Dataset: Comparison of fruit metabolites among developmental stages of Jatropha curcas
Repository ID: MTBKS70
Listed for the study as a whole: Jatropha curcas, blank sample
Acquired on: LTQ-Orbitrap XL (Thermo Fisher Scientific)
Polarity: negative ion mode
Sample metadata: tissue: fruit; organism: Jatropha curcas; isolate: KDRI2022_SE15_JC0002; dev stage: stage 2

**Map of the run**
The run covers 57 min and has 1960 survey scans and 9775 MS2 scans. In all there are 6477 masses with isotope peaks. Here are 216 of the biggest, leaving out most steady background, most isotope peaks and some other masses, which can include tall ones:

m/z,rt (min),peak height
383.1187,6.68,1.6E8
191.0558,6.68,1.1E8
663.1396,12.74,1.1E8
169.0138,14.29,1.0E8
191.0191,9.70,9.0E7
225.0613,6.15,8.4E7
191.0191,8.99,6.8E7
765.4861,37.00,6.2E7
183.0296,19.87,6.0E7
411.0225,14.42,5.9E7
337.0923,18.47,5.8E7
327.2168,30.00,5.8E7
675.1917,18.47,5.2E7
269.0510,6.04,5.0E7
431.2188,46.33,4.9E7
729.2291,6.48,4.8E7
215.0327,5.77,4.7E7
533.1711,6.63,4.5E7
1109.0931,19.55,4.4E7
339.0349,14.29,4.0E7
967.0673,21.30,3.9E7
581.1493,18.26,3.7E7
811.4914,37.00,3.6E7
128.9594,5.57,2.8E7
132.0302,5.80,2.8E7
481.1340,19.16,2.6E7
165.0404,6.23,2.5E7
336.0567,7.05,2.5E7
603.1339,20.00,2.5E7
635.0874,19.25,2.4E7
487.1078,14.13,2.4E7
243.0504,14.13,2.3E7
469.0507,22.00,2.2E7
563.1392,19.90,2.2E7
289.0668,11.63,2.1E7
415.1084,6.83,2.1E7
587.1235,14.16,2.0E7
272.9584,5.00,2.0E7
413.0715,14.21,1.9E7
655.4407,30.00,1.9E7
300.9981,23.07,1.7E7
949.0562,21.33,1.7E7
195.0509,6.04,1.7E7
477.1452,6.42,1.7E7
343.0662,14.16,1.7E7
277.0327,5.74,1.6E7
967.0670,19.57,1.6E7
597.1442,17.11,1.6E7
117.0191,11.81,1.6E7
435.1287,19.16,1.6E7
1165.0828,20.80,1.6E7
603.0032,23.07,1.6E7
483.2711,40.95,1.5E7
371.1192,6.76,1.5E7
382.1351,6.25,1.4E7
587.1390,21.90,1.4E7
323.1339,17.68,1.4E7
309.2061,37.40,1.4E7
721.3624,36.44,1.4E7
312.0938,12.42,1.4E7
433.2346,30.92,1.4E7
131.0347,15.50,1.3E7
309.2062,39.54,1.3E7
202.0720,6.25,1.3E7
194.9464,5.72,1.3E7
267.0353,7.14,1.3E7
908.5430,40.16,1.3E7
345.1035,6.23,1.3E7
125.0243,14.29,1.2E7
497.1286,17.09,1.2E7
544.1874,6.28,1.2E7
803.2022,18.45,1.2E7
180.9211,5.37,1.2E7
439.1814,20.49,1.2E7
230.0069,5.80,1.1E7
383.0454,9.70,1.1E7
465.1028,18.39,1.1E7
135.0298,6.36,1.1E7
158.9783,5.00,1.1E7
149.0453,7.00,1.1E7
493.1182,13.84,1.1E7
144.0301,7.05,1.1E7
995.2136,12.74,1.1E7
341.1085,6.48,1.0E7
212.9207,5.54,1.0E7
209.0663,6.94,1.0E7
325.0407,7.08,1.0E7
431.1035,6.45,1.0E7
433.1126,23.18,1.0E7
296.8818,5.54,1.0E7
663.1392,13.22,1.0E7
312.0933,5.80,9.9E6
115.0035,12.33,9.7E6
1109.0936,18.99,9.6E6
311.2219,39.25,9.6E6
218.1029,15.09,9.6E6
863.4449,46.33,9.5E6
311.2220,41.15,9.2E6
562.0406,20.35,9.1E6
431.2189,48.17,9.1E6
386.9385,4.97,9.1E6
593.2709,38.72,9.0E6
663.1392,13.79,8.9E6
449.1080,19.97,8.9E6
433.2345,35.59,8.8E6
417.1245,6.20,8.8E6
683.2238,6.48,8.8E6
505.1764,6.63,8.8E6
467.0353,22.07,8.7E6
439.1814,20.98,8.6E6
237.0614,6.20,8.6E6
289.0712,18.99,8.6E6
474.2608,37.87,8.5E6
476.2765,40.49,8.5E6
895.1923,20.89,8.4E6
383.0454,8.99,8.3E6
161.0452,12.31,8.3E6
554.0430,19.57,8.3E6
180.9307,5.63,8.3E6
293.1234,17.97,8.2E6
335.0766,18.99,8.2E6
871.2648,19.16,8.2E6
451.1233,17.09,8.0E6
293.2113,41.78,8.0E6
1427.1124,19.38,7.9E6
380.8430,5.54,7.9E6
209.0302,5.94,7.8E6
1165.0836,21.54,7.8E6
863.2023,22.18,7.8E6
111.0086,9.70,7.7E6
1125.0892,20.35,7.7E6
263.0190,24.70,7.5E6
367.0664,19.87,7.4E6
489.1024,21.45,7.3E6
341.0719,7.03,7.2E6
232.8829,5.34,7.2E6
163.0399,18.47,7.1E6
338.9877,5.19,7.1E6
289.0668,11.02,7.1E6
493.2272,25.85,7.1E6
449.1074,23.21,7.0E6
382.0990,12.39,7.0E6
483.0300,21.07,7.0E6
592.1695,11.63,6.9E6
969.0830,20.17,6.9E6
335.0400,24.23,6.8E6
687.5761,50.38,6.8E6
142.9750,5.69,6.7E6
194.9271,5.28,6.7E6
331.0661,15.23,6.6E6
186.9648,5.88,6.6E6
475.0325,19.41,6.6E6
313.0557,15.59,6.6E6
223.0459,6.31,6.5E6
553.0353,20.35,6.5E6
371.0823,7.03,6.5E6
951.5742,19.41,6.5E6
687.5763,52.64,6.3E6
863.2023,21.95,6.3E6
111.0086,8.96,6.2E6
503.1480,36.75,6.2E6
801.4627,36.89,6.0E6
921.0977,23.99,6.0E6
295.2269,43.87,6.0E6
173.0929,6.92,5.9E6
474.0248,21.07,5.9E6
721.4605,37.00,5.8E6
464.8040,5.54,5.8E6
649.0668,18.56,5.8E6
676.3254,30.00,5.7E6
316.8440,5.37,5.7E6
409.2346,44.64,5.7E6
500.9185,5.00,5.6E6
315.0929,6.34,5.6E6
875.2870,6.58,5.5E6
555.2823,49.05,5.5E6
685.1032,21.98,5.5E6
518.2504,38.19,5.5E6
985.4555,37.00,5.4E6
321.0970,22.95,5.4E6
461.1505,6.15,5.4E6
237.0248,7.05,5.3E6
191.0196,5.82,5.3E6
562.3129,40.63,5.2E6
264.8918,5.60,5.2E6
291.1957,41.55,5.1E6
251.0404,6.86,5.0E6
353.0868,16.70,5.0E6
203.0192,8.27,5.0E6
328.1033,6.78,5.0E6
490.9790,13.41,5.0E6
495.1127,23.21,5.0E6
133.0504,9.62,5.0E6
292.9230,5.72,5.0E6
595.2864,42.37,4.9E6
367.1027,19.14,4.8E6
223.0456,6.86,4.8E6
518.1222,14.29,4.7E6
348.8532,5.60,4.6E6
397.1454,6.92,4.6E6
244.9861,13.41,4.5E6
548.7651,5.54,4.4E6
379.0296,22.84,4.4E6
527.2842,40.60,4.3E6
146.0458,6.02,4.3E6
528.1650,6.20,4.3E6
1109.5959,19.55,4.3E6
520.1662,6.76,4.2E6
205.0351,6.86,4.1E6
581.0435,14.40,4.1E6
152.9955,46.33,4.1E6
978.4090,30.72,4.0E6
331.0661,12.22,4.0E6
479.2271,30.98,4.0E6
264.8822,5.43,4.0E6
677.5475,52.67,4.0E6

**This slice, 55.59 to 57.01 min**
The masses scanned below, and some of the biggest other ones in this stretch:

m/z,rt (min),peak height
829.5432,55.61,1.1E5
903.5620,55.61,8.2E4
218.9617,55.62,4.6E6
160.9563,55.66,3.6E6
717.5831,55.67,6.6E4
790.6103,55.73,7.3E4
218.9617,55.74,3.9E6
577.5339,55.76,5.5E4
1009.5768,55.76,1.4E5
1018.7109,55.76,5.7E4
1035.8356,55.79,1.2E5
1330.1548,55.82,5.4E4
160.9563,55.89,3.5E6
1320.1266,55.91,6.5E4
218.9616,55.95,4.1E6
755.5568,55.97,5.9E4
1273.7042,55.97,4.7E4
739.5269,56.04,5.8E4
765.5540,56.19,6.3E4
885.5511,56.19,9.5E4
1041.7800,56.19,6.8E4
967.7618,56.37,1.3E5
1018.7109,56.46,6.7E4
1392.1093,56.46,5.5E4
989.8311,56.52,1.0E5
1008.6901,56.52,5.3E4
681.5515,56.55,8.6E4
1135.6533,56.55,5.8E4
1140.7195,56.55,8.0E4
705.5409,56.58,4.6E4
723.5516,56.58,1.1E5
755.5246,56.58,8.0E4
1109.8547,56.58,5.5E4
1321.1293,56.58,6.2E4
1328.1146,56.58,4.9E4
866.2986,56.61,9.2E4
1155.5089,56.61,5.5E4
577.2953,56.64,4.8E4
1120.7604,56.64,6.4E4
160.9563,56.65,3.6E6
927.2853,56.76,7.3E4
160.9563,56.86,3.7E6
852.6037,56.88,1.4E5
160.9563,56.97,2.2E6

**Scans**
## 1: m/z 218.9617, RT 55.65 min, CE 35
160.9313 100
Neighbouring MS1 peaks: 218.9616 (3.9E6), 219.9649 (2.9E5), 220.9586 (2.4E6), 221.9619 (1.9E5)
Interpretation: Ion formula C8H5Cl2O3-; adduct and structure open. A better scan would help confirm this. Some main peaks are unassigned, so the spectrum may be mixed.

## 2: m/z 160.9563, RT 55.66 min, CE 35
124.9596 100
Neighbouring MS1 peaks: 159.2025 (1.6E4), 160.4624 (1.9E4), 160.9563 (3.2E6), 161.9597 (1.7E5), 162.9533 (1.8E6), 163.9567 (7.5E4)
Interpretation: Ion formula probably C6H3Cl2O-. Possibly formed in the source. Some main peaks are unassigned, so the spectrum may be mixed.

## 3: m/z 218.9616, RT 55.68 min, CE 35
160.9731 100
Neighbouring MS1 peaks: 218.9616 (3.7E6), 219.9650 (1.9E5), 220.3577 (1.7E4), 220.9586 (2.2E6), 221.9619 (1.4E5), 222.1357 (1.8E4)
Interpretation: Ion formula probably C8H5Cl2O3-. Some main peaks are unassigned, so the spectrum may be mixed.

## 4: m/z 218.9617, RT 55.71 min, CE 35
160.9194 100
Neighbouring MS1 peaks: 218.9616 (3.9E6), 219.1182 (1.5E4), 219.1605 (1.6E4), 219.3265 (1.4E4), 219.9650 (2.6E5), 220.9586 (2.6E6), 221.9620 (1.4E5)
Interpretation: Ion formula probably C8H5Cl2O3-. A better scan would help confirm this. Some main peaks are unassigned, so the spectrum may be mixed.

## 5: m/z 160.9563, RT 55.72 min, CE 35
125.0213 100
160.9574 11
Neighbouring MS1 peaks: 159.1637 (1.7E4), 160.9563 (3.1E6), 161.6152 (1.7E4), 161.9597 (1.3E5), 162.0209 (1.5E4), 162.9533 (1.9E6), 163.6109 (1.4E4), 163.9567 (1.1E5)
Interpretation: Ion formula probably C6H3Cl2O-. Possibly formed in the source. Some main peaks are unassigned, so the spectrum may be mixed.

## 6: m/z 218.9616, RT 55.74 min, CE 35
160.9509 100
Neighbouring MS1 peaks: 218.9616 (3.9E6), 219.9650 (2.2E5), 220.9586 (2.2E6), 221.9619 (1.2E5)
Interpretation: Ion formula probably C8H5Cl2O3-. A better scan would help confirm this. Some main peaks are unassigned, so the spectrum may be mixed.

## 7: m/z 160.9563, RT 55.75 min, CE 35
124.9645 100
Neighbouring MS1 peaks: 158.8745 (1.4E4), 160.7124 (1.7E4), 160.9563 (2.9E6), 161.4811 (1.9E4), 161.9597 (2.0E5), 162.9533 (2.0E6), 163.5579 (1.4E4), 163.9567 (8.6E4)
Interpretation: Ion formula C6H3Cl2O-; adduct and structure open. Possibly formed in the source. Some main peaks are unassigned, so the spectrum may be mixed.

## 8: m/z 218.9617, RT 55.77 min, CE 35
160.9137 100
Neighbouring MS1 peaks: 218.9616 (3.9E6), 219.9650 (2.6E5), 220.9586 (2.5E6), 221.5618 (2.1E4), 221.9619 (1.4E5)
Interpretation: Ion formula probably C8H5Cl2O3-. A better scan would help confirm this. Some main peaks are unassigned, so the spectrum may be mixed.

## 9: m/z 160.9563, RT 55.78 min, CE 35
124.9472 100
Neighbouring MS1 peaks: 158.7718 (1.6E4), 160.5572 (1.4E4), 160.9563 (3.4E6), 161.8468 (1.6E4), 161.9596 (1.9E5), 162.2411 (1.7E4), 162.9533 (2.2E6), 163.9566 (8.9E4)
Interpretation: Ion formula probably C6H3Cl2O-. Possibly formed in the source. Some main peaks are unassigned, so the spectrum may be mixed.

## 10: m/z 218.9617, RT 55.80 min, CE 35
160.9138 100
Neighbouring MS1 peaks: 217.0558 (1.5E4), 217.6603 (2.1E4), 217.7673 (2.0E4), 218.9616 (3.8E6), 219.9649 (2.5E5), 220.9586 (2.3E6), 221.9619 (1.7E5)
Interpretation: Ion formula probably C8H5Cl2O3-. A better scan would help confirm this. Some main peaks are unassigned, so the spectrum may be mixed.

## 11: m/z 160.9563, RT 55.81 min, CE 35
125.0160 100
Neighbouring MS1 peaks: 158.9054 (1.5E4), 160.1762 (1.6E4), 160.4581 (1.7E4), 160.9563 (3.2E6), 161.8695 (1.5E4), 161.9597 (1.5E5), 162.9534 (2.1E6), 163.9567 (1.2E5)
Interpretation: Ion formula probably C6H3Cl2O-. Possibly formed in the source. Some main peaks are unassigned, so the spectrum may be mixed.

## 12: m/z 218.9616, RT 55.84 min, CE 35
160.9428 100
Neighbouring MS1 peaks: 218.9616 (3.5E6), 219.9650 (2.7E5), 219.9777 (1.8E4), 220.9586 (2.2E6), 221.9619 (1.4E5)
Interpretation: Ion formula C8H5Cl2O3-; adduct and structure open. A better scan would help confirm this. Some main peaks are unassigned, so the spectrum may be mixed.

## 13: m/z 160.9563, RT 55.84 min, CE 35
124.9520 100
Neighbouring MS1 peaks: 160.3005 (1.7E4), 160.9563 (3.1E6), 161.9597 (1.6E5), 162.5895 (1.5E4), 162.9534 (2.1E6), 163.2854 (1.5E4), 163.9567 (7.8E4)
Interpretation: Ion formula C6H3Cl2O-; adduct and structure open. A better scan would help confirm this. Some main peaks are unassigned, so the spectrum may be mixed.

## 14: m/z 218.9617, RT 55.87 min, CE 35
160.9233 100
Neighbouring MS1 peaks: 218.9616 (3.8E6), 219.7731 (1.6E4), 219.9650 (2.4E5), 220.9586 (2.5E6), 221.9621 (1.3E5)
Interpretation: Ion formula probably C8H5Cl2O3-. A better scan would help confirm this. Some main peaks are unassigned, so the spectrum may be mixed.

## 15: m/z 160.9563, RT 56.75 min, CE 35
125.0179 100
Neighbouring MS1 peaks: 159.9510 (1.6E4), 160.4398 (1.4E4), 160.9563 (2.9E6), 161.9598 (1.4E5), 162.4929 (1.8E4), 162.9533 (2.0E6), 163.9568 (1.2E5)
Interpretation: Ion formula C6H3Cl2O-; adduct and structure open. Possibly formed in the source. Some main peaks are unassigned, so the spectrum may be mixed.

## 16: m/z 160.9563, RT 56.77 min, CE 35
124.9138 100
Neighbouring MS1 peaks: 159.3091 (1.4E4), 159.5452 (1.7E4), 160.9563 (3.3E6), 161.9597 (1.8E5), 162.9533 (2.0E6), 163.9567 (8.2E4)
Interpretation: Ion formula C6H3Cl2O-; adduct and structure open. Possibly formed in the source. Some main peaks are unassigned, so the spectrum may be mixed.

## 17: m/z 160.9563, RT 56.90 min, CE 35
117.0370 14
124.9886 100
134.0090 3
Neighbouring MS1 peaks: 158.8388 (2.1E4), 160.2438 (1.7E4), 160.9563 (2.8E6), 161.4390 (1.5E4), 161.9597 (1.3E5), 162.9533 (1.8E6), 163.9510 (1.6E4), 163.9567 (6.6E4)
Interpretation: Ion formula probably C6H3Cl2O-. Possibly formed in the source. Some main peaks are unassigned, so the spectrum may be mixed.

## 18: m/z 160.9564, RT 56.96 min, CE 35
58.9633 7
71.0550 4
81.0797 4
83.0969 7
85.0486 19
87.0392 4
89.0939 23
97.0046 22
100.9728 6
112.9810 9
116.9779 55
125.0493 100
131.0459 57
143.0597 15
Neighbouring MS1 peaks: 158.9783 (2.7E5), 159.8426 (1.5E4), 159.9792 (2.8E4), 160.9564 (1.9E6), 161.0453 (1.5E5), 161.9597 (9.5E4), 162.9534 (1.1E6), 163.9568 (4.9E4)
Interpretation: Ion formula probably C6H3Cl2O-. Possibly formed in the source. Some main peaks are unassigned, so the spectrum may be mixed.

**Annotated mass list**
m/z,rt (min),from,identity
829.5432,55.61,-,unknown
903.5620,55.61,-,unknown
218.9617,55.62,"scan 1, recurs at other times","probably C8H5Cl2O3- (the spectrum may be mixed) (perhaps background, or a peak's tail)"
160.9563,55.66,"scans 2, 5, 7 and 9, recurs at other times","tentatively C6H3Cl2O- (the spectrum may be mixed) (perhaps background, or a peak's tail)"
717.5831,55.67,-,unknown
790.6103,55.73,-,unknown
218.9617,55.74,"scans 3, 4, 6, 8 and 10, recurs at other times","tentatively C8H5Cl2O3- (the spectrum may be mixed) (perhaps background, or a peak's tail)"
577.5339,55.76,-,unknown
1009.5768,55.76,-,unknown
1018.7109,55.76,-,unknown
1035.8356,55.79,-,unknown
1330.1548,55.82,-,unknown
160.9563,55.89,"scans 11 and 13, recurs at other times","tentatively C6H3Cl2O- (the spectrum may be mixed) (perhaps background, or a peak's tail)"
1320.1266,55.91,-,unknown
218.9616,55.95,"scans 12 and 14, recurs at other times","probably C8H5Cl2O3- (the spectrum may be mixed) (perhaps background, or a peak's tail)"
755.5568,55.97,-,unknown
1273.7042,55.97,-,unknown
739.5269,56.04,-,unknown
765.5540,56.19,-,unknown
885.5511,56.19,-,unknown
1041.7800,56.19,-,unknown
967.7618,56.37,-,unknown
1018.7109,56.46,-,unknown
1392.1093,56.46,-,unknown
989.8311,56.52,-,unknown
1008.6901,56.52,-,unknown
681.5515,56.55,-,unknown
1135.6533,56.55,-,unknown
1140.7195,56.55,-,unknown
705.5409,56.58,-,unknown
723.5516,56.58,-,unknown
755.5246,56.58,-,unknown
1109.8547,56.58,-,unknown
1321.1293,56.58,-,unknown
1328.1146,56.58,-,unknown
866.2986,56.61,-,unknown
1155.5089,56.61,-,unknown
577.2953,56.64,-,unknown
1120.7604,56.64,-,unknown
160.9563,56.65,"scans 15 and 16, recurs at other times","probably C6H3Cl2O- (the spectrum may be mixed) (perhaps background, or a peak's tail)"
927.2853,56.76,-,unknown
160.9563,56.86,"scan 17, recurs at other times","tentatively C6H3Cl2O- (the spectrum may be mixed) (perhaps background, or a peak's tail)"
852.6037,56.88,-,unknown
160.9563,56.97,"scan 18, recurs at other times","tentatively C6H3Cl2O- (the spectrum may be mixed) (perhaps background, or a peak's tail)"